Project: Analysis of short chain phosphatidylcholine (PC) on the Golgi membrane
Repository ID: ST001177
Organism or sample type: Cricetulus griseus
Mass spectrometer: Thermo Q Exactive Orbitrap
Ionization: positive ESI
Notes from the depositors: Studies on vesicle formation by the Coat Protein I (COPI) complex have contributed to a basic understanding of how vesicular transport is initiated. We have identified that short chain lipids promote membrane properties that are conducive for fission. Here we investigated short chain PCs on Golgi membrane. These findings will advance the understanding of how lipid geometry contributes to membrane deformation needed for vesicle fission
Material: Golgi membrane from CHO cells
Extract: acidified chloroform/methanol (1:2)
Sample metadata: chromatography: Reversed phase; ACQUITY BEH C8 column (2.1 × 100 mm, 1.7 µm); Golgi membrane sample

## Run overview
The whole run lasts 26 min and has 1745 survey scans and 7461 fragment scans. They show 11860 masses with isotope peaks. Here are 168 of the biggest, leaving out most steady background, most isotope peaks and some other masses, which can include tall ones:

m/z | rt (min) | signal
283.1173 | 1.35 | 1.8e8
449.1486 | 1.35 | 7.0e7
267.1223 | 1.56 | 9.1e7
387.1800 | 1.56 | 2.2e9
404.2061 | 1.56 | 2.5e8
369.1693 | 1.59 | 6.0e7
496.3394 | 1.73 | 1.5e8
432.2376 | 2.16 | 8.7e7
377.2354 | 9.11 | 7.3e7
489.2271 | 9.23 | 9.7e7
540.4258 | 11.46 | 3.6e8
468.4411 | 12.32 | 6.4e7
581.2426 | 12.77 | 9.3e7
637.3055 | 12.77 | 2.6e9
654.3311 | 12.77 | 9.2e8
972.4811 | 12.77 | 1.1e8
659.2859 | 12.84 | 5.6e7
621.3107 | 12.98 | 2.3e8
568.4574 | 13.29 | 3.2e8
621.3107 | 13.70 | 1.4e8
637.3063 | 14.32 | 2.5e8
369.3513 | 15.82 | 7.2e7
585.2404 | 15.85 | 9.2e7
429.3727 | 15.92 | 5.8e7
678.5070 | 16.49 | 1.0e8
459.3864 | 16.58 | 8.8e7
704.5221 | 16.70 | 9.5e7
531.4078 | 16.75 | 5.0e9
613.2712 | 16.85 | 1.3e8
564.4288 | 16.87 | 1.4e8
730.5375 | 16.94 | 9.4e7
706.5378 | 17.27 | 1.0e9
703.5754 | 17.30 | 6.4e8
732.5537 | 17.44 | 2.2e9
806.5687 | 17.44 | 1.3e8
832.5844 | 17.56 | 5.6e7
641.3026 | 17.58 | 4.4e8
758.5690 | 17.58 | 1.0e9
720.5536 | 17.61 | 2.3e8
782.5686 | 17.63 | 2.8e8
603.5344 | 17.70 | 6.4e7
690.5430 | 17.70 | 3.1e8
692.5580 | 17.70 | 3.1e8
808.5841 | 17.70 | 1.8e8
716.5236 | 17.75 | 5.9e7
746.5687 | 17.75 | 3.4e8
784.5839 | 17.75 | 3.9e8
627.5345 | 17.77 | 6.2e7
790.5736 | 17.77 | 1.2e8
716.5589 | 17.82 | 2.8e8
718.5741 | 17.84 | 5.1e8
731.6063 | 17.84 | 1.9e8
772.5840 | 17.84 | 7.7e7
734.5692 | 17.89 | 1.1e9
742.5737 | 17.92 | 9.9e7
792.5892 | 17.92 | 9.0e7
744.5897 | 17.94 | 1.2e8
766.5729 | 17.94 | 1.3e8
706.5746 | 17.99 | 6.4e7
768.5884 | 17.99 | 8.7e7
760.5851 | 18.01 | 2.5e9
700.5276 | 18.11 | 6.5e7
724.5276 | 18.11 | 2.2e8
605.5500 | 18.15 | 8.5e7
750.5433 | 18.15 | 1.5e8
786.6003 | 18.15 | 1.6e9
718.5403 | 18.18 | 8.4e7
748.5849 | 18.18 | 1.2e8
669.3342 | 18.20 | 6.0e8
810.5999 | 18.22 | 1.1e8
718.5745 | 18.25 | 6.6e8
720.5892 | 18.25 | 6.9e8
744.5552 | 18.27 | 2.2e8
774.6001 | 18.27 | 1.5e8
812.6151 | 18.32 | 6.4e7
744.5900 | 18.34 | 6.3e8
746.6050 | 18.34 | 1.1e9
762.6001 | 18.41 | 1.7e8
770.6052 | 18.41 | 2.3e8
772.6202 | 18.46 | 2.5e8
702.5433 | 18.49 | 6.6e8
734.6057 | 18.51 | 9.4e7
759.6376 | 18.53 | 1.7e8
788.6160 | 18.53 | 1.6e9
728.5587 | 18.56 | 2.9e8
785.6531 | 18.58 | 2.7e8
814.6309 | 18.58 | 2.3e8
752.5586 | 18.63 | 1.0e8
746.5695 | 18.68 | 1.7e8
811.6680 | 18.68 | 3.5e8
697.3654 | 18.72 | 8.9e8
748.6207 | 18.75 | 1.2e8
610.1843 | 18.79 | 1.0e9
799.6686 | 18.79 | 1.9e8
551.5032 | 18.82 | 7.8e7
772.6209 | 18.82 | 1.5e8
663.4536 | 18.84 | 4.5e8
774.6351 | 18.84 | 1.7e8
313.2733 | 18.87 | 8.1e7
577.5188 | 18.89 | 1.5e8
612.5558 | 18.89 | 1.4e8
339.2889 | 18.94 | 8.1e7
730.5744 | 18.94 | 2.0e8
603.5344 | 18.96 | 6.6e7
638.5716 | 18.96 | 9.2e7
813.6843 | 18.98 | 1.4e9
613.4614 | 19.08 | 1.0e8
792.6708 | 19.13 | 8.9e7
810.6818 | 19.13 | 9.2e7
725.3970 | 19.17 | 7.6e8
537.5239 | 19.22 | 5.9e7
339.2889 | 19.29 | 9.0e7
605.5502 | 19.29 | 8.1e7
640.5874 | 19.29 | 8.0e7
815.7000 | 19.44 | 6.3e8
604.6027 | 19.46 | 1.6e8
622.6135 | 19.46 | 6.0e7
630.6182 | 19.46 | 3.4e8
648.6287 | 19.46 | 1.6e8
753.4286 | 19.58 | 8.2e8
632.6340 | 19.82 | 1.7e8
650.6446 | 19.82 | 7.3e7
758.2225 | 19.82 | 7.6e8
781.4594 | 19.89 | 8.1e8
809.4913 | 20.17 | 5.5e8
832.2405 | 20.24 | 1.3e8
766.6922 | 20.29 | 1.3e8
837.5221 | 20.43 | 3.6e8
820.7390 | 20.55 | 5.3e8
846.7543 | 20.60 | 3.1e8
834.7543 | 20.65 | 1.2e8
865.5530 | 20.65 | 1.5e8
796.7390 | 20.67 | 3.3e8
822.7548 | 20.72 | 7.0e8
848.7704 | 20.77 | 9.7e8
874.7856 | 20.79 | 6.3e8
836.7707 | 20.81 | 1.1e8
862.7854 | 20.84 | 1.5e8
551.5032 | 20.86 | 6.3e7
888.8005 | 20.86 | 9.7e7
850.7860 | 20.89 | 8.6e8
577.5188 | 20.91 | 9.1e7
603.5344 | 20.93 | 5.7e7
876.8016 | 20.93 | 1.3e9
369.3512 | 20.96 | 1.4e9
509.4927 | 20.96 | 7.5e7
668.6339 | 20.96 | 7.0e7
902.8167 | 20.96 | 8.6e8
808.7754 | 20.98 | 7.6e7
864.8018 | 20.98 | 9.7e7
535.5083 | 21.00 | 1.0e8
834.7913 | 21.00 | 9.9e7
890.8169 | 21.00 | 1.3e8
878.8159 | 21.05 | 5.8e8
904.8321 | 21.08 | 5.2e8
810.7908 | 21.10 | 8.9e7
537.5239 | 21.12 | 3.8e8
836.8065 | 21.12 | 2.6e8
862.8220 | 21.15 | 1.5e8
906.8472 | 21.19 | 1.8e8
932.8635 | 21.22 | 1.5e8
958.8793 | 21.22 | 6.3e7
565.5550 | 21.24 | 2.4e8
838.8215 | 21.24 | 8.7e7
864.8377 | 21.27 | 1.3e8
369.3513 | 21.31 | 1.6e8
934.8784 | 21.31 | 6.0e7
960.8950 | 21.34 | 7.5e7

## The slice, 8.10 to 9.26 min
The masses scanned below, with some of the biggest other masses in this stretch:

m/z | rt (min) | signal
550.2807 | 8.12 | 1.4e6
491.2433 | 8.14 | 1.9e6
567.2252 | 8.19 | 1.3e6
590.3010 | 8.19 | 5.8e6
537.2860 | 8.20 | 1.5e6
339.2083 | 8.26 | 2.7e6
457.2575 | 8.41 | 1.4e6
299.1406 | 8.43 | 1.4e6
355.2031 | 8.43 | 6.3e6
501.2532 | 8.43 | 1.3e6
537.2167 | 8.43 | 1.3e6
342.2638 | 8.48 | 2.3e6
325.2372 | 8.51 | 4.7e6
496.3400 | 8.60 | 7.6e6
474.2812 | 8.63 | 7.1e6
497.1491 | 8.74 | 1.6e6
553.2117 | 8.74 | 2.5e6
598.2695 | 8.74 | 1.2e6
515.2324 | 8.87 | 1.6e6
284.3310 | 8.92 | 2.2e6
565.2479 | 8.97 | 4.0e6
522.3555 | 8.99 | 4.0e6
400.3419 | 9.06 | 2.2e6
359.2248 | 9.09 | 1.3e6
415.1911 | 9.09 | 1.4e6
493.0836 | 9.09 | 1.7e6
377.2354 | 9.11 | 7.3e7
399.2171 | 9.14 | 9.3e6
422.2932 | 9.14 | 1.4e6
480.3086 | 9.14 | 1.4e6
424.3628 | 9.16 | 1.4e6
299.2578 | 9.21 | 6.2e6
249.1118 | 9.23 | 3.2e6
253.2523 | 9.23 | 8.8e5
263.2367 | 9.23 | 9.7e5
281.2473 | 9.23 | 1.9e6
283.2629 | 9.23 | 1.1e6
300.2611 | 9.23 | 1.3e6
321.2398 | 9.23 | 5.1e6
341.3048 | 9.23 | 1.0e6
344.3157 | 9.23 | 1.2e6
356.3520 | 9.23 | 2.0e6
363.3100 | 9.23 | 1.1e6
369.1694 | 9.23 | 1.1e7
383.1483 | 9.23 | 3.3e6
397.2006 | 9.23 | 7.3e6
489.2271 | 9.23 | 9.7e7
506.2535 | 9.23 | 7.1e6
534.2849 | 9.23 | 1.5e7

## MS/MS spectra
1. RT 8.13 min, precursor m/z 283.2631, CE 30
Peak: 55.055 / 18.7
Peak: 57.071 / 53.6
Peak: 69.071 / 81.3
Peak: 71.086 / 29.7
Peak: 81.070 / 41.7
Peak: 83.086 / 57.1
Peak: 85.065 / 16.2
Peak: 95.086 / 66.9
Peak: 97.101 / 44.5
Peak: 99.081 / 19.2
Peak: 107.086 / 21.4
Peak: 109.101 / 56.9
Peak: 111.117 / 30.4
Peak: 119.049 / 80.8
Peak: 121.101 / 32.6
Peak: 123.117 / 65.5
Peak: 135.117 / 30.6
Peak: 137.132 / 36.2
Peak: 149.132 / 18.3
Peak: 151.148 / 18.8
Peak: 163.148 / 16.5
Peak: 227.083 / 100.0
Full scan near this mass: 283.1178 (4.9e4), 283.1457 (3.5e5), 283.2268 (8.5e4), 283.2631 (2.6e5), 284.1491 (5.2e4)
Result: Likely formula C18H34O2 ([M+H]+, ion C18H35O2+). The spectrum may be mixed.
Peak formulas, by exact mass:
55.055: C4H7+
57.071: C4H9+
69.071: C5H9+
71.086: C5H11+
81.070: C6H9+
83.086: C6H11+
85.065: C5H9O+
95.086: C7H11+
97.101: C7H13+
99.081: C6H11O+
107.086: C8H11+
109.101: C8H13+
111.117: C8H15+
121.101: C9H13+
135.117: C10H15+
137.132: C10H17+
149.132: C11H17+
151.148: C11H19+

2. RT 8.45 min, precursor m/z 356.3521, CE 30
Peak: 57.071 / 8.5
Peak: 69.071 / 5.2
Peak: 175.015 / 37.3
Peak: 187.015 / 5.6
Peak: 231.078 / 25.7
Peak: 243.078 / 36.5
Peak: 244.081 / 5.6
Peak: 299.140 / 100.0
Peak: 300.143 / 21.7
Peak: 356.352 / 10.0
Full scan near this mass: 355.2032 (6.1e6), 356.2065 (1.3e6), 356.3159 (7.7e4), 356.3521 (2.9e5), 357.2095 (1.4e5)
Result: Ion formula probably C22H46NO2+. Some main peaks are unassigned, so the spectrum may be mixed. The spectrum may be mixed.

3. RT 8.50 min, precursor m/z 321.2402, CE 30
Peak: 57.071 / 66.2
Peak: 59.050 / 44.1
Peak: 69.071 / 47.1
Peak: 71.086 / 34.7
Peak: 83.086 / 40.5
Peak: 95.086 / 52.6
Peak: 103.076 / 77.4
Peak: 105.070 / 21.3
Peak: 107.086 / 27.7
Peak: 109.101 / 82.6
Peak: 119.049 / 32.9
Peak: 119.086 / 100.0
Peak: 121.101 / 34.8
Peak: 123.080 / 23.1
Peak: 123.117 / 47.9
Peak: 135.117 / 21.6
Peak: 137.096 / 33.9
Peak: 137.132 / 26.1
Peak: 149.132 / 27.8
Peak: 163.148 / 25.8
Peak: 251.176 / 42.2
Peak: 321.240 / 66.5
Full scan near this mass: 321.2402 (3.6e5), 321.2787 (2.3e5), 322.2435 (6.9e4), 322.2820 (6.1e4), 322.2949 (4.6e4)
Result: Likely formula C18H34O3 ([M+Na]+, ion C18H34NaO3+).
Peak formulas, by exact mass:
57.071: C4H9+
59.050: C3H7O+
69.071: C5H9+
71.086: C5H11+
83.086: C6H11+
95.086: C7H11+
103.076: C5H11O2+
105.070: C8H9+
107.086: C8H11+
109.101: C8H13+
119.086: C9H11+
121.101: C9H13+
123.080: C8H11O+
135.117: C10H15+
137.096: C9H13O+
137.132: C10H17+
149.132: C11H17+
163.148: C12H19+
321.240: C18H34NaO3+ precursor
Chance of each structure for C18H34O3 [M+Na]+:
FA 18:1+1O, CCCCCCCCC1OC1CCCCCCCC(=O)O 0.09
12-Oxooctadecanoic acid, CCCCCCC(=O)CCCCCCCCCCC(=O)O 0.04
none of these 0.87

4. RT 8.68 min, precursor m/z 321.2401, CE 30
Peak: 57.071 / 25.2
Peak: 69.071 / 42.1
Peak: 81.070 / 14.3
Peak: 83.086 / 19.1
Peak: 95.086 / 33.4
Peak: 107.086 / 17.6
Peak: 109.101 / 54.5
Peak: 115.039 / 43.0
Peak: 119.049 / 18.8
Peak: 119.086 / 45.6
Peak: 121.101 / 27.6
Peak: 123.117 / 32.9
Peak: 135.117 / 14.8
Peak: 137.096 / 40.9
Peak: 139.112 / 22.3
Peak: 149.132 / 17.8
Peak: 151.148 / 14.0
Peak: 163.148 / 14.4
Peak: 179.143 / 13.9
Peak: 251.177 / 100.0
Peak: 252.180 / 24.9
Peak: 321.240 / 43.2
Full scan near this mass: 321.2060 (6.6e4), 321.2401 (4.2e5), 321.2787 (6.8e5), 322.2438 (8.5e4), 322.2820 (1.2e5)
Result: Likely formula C18H34O3 ([M+Na]+, ion C18H34NaO3+). The spectrum may be mixed.
Peak formulas, by exact mass:
57.071: C4H9+
69.071: C5H9+
81.070: C6H9+
83.086: C6H11+
95.086: C7H11+
107.086: C8H11+
109.101: C8H13+
115.039: C5H7O3+
119.086: C9H11+
121.101: C9H13+
135.117: C10H15+
137.096: C9H13O+
139.112: C9H15O+
149.132: C11H17+
151.148: C11H19+
163.148: C12H19+
179.143: C12H19O+
321.240: C18H34NaO3+ precursor
Chance of each structure for C18H34O3 [M+Na]+:
FA 18:1+1O, CCCCCCCCC1OC1CCCCCCCC(=O)O 0.09
12-Oxooctadecanoic acid, CCCCCCC(=O)CCCCCCCCCCC(=O)O 0.04
none of these 0.87

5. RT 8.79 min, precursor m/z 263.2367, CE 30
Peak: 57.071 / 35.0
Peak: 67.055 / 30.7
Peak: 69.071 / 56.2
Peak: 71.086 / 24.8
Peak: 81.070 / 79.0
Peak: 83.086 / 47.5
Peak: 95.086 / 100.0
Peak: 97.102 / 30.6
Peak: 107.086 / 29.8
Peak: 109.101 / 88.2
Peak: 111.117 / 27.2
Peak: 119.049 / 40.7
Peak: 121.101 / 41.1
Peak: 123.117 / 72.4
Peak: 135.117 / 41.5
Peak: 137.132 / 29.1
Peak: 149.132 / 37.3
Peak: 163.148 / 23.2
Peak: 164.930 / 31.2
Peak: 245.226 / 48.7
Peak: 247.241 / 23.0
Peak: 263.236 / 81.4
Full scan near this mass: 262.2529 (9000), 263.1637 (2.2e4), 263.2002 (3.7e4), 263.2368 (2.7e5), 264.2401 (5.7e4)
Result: The ion is C18H31O+.
Peak formulas, by exact mass:
57.071: C4H9+
67.055: C5H7+
69.071: C5H9+
71.086: C5H11+
81.070: C6H9+
83.086: C6H11+
95.086: C7H11+
97.102: C7H13+
107.086: C8H11+
109.101: C8H13+
111.117: C8H15+
121.101: C9H13+
135.117: C10H15+
137.132: C10H17+
149.132: C11H17+
163.148: C12H19+
245.226: C18H29+ (H2O lost)
263.236: C18H31O+ precursor

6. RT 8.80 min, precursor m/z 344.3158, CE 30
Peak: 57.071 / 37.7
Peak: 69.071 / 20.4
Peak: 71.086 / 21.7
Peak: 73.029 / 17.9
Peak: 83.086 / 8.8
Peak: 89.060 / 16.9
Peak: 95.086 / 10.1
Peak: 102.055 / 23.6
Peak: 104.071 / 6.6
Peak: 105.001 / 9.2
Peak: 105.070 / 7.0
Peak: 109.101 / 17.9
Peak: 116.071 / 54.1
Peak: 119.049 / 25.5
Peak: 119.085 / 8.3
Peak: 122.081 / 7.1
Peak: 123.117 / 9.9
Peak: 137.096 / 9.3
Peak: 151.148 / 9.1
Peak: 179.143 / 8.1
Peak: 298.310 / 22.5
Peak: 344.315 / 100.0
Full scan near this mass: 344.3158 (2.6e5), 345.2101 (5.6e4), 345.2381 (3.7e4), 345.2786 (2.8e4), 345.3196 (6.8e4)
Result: Ion formula probably C20H42NO3+.
Peak formulas, by exact mass:
57.071: C4H9+
69.071: C5H9+
71.086: C5H11+
73.029: C3H5O2+
83.086: C6H11+
95.086: C7H11+
102.055: C4H8NO2+
104.071: C4H10NO2+
105.070: C8H9+
109.101: C8H13+
116.071: C5H10NO2+
119.085: C9H11+
122.081: C4H12NO3+
137.096: C9H13O+
151.148: C11H19+
179.143: C12H19O+
344.315: C20H42NO3+ precursor

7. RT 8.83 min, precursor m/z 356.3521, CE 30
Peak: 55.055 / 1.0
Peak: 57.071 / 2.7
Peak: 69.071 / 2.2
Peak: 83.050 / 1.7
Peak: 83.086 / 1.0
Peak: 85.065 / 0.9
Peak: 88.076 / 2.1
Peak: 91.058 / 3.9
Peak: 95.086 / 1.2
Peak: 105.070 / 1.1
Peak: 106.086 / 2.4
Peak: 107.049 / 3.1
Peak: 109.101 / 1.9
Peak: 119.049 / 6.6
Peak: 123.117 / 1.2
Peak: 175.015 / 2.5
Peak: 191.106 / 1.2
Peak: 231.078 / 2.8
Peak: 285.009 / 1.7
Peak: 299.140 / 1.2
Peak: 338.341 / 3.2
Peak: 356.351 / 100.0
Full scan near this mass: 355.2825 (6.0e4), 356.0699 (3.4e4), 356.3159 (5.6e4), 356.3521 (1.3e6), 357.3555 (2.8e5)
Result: The ion is C22H46NO2+.

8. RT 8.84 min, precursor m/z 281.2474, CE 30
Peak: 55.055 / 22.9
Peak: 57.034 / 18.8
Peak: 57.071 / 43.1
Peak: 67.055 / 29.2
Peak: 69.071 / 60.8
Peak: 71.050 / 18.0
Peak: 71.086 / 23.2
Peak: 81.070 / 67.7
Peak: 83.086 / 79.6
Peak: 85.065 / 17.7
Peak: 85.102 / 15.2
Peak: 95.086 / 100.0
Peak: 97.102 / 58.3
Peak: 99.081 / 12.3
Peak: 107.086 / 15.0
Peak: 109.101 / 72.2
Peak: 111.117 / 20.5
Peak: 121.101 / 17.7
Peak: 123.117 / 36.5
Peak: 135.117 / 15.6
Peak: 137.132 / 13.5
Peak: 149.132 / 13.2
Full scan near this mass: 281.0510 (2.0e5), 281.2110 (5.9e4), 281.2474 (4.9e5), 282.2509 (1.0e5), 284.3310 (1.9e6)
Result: The ion is C18H33O2+.
Peak formulas, by exact mass:
55.055: C4H7+
57.034: C3H5O+
57.071: C4H9+
67.055: C5H7+
69.071: C5H9+
71.050: C4H7O+
71.086: C5H11+
81.070: C6H9+
83.086: C6H11+
85.065: C5H9O+
85.102: C6H13+
95.086: C7H11+
97.102: C7H13+
99.081: C6H11O+
107.086: C8H11+
109.101: C8H13+
111.117: C8H15+
121.101: C9H13+
135.117: C10H15+
137.132: C10H17+
149.132: C11H17+

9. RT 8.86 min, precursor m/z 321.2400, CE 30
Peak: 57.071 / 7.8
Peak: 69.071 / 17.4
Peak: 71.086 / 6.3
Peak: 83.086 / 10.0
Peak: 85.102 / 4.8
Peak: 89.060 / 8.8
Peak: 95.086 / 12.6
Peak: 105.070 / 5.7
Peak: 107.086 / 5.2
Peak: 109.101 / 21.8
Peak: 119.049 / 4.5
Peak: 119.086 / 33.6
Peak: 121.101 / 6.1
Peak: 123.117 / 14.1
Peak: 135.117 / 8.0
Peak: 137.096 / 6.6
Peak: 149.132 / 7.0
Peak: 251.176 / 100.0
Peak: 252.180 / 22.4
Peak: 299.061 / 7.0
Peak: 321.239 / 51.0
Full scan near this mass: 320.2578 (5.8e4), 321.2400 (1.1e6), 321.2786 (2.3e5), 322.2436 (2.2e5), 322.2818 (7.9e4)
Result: Likely formula C18H34O3 ([M+Na]+, ion C18H34NaO3+).

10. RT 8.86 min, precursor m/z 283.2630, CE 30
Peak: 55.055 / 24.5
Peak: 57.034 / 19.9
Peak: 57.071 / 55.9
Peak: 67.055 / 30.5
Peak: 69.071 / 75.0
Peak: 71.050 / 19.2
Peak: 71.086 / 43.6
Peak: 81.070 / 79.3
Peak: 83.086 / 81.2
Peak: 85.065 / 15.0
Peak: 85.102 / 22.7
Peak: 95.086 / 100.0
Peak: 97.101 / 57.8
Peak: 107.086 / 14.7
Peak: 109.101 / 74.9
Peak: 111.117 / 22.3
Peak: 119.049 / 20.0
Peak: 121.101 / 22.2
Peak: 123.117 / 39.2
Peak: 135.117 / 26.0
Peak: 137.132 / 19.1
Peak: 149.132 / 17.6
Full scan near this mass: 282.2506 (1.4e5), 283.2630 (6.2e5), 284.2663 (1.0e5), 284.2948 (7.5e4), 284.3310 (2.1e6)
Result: Likely formula C18H34O2 ([M+H]+, ion C18H35O2+).
Peak formulas, by exact mass:
55.055: C4H7+
57.034: C3H5O+
57.071: C4H9+
67.055: C5H7+
69.071: C5H9+
71.050: C4H7O+
71.086: C5H11+
81.070: C6H9+
83.086: C6H11+
85.065: C5H9O+
85.102: C6H13+
95.086: C7H11+
97.101: C7H13+
107.086: C8H11+
109.101: C8H13+
111.117: C8H15+
121.101: C9H13+
135.117: C10H15+
137.132: C10H17+
149.132: C11H17+

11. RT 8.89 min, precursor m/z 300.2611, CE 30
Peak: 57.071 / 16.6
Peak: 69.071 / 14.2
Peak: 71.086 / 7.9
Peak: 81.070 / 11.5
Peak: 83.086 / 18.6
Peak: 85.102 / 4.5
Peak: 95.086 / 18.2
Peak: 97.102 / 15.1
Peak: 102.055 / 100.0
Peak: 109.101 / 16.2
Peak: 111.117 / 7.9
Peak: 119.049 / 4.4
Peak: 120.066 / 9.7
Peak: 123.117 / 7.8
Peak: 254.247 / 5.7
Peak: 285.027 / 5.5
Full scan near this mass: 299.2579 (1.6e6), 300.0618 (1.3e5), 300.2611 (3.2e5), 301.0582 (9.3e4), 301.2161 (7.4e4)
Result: Likely formula C18H34O3 ([M+H]+, ion C18H35O3+). What was isolated is the M+1 isotope of that ion.

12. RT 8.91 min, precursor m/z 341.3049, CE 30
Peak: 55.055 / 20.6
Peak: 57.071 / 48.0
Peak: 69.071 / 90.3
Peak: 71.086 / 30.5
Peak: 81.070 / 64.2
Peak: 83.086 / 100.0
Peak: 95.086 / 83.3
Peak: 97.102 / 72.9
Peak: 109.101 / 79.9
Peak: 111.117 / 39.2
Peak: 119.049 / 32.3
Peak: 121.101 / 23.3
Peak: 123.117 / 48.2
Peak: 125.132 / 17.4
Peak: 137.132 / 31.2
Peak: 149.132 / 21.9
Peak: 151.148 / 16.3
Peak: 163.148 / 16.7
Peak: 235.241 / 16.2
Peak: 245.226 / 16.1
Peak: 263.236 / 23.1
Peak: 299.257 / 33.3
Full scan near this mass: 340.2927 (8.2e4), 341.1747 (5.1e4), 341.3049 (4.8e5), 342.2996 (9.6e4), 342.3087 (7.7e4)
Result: The ion is C21H41O3+.
Peak formulas, by exact mass:
55.055: C4H7+
57.071: C4H9+
69.071: C5H9+
71.086: C5H11+
81.070: C6H9+
83.086: C6H11+
95.086: C7H11+
97.102: C7H13+
109.101: C8H13+
111.117: C8H15+
121.101: C9H13+
125.132: C9H17+
137.132: C10H17+
149.132: C11H17+
151.148: C11H19+
163.148: C12H19+

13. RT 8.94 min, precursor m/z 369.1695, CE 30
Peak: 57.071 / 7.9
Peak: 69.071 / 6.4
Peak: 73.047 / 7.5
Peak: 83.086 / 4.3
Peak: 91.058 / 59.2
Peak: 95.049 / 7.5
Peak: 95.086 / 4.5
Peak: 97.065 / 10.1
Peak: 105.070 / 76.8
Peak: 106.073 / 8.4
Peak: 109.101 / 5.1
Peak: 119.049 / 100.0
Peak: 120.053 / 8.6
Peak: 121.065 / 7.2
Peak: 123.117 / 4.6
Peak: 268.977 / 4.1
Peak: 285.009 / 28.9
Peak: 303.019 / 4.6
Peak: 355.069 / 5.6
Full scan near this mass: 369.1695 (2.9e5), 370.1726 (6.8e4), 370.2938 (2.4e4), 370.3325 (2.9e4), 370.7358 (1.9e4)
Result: Likely formula C22H24O5 ([M+H]+, ion C22H25O5+).
Peak formulas, by exact mass:
57.071: C4H9+
69.071: C5H9+
83.086: C6H11+
95.049: C6H7O+
95.086: C7H11+
97.065: C6H9O+
105.070: C8H9+
109.101: C8H13+
119.049: C8H7O+
121.065: C8H9O+

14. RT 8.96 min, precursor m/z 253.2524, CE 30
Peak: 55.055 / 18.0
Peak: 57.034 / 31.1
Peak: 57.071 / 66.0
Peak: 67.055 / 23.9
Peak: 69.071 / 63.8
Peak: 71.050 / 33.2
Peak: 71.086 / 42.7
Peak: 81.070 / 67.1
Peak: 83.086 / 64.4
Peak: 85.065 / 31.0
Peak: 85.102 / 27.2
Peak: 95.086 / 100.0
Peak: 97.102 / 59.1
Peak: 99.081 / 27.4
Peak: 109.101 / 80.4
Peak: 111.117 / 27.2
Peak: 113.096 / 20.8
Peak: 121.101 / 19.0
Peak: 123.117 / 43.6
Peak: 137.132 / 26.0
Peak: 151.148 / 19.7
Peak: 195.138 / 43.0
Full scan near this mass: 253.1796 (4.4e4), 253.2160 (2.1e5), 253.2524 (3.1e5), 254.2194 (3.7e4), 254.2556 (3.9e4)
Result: The ion is C17H33O+.
Peak formulas, by exact mass:
55.055: C4H7+
57.034: C3H5O+
57.071: C4H9+
67.055: C5H7+
69.071: C5H9+
71.050: C4H7O+
71.086: C5H11+
81.070: C6H9+
83.086: C6H11+
85.065: C5H9O+
85.102: C6H13+
95.086: C7H11+
97.102: C7H13+
99.081: C6H11O+
109.101: C8H13+
111.117: C8H15+
113.096: C7H13O+
121.101: C9H13+
137.132: C10H17+
151.148: C11H19+

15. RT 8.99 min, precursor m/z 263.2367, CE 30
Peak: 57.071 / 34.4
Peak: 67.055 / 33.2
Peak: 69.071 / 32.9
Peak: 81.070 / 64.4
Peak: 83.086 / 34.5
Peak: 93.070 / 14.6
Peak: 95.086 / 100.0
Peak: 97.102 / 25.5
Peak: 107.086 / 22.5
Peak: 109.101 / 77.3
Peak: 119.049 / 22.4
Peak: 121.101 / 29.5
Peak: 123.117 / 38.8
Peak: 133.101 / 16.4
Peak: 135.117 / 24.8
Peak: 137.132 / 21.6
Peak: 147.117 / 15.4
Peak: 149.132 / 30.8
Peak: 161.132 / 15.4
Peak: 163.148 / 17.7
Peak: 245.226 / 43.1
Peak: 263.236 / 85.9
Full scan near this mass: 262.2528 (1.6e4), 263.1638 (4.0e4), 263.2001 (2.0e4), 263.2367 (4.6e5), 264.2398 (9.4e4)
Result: The ion is C18H31O+. Class: Fatty Acyls.
Peak formulas, by exact mass:
57.071: C4H9+
67.055: C5H7+
69.071: C5H9+
81.070: C6H9+
83.086: C6H11+
93.070: C7H9+
95.086: C7H11+
97.102: C7H13+
107.086: C8H11+
109.101: C8H13+
121.101: C9H13+
133.101: C10H13+
135.117: C10H15+
137.132: C10H17+
147.117: C11H15+
149.132: C11H17+
161.132: C12H17+
163.148: C12H19+
245.226: C18H29+ (H2O lost)
263.236: C18H31O+ precursor

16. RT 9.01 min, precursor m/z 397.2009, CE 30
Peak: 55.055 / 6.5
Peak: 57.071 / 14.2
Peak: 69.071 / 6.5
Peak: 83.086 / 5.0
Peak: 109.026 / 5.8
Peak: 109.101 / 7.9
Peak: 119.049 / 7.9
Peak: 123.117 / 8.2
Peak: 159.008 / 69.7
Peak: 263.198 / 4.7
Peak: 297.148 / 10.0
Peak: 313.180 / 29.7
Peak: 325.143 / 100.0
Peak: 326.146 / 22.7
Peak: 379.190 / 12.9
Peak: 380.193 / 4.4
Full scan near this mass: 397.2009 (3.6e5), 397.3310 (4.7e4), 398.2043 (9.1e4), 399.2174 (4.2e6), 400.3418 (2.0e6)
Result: Ion formula probably C24H29O5+.
Peak formulas, by exact mass:
55.055: C4H7+
57.071: C4H9+
69.071: C5H9+
83.086: C6H11+
109.101: C8H13+
119.049: C8H7O+
313.180: C20H25O3+ (C4H4O2 lost)
325.143: C20H21O4+ (C4H8O lost)

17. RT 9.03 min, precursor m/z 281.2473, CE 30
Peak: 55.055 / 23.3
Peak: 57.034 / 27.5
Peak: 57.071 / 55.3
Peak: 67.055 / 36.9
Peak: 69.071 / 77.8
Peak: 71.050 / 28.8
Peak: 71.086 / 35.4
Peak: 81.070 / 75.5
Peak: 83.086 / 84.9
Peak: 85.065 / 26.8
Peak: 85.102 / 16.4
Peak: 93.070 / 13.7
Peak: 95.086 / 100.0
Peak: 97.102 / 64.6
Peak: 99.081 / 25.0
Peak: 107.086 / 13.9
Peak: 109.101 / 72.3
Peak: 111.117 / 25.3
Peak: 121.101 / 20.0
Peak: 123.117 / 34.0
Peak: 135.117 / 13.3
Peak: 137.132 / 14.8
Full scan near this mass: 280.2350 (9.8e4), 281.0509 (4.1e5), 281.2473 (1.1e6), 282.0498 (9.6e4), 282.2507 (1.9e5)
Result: The ion is C18H33O2+. Class: Fatty Acyls.
Peak formulas, by exact mass:
55.055: C4H7+
57.034: C3H5O+
57.071: C4H9+
67.055: C5H7+
69.071: C5H9+
71.050: C4H7O+
71.086: C5H11+
81.070: C6H9+
83.086: C6H11+
85.065: C5H9O+
85.102: C6H13+
93.070: C7H9+
95.086: C7H11+
97.102: C7H13+
99.081: C6H11O+
107.086: C8H11+
109.101: C8H13+
111.117: C8H15+
121.101: C9H13+
135.117: C10H15+
137.132: C10H17+

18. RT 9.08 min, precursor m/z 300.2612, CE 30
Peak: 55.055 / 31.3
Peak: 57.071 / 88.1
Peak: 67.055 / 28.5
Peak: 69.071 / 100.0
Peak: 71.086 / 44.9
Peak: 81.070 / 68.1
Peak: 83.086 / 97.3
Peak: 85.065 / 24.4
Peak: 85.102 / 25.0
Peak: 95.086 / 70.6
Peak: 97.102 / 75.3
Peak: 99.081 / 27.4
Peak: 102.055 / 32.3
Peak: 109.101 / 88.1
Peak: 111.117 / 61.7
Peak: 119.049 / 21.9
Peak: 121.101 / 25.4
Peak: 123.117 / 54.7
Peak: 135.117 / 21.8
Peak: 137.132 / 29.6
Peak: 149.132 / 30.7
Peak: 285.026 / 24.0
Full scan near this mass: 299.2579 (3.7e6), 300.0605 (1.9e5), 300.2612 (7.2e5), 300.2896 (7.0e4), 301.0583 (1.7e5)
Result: Likely formula C18H34O3 ([M+H]+, ion C18H35O3+). What was isolated is the M+1 isotope of that ion.

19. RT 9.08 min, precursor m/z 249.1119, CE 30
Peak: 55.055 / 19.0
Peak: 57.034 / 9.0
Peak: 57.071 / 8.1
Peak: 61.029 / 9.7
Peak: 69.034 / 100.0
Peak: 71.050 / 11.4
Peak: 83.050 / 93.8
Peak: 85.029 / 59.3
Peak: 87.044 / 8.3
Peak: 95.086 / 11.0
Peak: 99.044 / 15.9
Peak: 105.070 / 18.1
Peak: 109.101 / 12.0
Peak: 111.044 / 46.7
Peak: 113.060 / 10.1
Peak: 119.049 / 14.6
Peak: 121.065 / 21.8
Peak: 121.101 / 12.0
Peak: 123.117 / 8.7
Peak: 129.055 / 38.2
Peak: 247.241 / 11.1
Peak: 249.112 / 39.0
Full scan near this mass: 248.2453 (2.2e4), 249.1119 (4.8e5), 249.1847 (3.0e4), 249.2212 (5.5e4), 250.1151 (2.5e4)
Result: Ion formula probably C14H17O4+. This spectrum alone may not be enough to confirm it.
Peak formulas, by exact mass:
55.055: C4H7+
57.034: C3H5O+
57.071: C4H9+
61.029: C2H5O2+
69.034: C4H5O+
71.050: C4H7O+
83.050: C5H7O+
85.029: C4H5O2+
87.044: C4H7O2+
95.086: C7H11+
99.044: C5H7O2+
105.070: C8H9+
109.101: C8H13+
111.044: C6H7O2+
113.060: C6H9O2+
119.049: C8H7O+
121.065: C8H9O+
121.101: C9H13+
129.055: C6H9O3+
249.112: C14H17O4+ precursor

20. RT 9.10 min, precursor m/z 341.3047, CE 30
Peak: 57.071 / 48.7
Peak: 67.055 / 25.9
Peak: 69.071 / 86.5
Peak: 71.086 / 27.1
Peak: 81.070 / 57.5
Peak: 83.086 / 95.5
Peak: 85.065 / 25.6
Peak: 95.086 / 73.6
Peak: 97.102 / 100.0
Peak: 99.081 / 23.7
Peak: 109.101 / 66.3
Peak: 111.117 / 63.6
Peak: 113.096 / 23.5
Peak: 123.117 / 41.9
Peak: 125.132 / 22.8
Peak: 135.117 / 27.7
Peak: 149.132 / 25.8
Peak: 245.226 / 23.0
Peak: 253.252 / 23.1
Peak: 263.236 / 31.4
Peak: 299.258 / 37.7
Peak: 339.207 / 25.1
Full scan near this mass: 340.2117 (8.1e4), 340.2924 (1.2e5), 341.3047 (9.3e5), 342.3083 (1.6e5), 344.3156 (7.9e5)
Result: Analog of FA 22:1; mass difference +1.9793, +O -CH2. Likely C21H40O3, observed as [M+H]+. The formula is firmer than the structure.
Peak formulas, by exact mass:
57.071: C4H9+
67.055: C5H7+
69.071: C5H9+
71.086: C5H11+
81.070: C6H9+
83.086: C6H11+
85.065: C5H9O+
95.086: C7H11+
97.102: C7H13+
99.081: C6H11O+
109.101: C8H13+
111.117: C8H15+
113.096: C7H13O+
125.132: C9H17+
135.117: C10H15+
149.132: C11H17+

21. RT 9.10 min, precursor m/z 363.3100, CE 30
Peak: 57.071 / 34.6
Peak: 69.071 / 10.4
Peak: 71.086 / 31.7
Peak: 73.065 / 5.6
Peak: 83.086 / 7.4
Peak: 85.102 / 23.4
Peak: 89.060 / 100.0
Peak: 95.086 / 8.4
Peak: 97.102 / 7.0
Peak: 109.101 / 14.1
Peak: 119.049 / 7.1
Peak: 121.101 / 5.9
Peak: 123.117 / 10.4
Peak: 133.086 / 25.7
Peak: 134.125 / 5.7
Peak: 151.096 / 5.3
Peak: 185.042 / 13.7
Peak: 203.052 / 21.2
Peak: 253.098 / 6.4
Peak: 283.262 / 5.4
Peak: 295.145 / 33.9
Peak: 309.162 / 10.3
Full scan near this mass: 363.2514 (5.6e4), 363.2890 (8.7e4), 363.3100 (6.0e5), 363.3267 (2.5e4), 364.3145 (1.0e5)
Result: [M+H]+ of C20H42O5; a weak lead is 3,6,9,12-Tetraoxatetracosan-1-ol, CCCCCCCCCCCCOCCOCCOCCOCCO or something close to it. Class: Organooxygen compounds.
Peak formulas, by exact mass:
57.071: C4H9+
69.071: C5H9+
71.086: C5H11+
73.065: C4H9O+
83.086: C6H11+
85.102: C6H13+
95.086: C7H11+
97.102: C7H13+
109.101: C8H13+
121.101: C9H13+
151.096: C6H15O4+

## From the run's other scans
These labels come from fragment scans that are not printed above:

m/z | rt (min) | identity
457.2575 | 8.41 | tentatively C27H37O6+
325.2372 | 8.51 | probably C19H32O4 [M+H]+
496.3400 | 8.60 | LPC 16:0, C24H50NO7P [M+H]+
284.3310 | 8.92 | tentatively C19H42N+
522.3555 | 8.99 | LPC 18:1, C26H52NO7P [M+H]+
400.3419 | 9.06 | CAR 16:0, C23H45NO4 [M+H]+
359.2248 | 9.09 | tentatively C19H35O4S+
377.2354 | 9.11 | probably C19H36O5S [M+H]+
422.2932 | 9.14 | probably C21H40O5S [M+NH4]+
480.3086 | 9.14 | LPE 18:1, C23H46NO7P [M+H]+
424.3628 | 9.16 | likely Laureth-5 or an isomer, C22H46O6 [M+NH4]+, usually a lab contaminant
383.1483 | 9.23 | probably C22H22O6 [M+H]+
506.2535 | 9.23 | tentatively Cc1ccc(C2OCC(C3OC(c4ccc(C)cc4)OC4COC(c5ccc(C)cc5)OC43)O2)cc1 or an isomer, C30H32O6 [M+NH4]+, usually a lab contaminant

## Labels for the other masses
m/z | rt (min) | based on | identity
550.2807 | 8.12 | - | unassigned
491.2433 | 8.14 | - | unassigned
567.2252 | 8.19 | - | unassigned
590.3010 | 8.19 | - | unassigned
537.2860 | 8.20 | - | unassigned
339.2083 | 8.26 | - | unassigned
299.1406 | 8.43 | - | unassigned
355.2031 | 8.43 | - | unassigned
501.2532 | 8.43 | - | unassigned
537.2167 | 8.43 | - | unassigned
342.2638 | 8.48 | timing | probably [M+NH4]+ of the molecule that gives 325.2372 (C19H32O4)
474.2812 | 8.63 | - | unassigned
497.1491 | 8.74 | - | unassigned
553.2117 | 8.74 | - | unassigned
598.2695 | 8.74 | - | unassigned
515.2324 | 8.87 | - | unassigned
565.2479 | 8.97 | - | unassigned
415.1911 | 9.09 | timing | probably [M+K]+ of the molecule that gives 377.2354 (C19H36O5S)
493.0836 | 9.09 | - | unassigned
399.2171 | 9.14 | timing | probably [M+Na]+ of the molecule that gives 377.2354 (C19H36O5S)
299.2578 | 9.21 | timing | probably [M+H]+ of the molecule that gives 321.2398 (C18H34O3)
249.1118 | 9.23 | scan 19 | tentatively C14H17O4+
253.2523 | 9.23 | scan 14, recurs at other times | C17H33O+ (perhaps background, or a peak's tail)
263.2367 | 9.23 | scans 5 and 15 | C18H31O+
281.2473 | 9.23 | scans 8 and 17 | C18H33O2+
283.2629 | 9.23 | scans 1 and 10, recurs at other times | probably C18H34O2 [M+H]+ (the spectrum may be mixed) (perhaps background, or a peak's tail)
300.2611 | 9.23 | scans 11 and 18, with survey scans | probably an isotope peak of 299.2578
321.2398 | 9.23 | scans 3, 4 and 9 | probably C18H34O3 [M+Na]+
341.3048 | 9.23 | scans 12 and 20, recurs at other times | probably C21H40O3 [M+H]+ (perhaps background, or a peak's tail)
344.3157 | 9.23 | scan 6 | tentatively C20H42NO3+
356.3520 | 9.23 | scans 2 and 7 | tentatively C22H46NO2+ (the spectrum may be mixed)
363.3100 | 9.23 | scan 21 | tentatively 3,6,9,12-Tetraoxatetracosan-1-ol or an isomer, C20H42O5 [M+H]+, usually a lab contaminant
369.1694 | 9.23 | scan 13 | probably C22H24O5 [M+H]+
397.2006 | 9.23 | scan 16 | tentatively C24H29O5+
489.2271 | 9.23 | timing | probably [M+H]+ of the molecule that gives 506.2535 (C30H32O6), usually a lab contaminant
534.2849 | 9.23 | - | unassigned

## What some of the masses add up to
- At 8.51 min, 2 masses probably come from one molecule, C19H32O4: 325.2372 [M+H]+ and 342.2638 [M+NH4]+.
- At 9.11 min, 3 masses probably come from one molecule, C19H36O5S: 377.2354 [M+H]+, 399.2171 [M+Na]+ and 415.1911 [M+K]+.
- At 9.23 min, 2 masses probably come from one molecule, tentatively Cc1ccc(C2OCC(C3OC(c4ccc(C)cc4)OC4COC(c5ccc(C)cc5)OC43)O2)cc1 or an isomer (C30H32O6), usually a lab contaminant: 506.2535 [M+NH4]+ and 489.2271 [M+H]+.
- At 9.23 min, 2 masses probably come from one molecule, C18H34O3: 321.2398 [M+Na]+ and 299.2578 [M+H]+.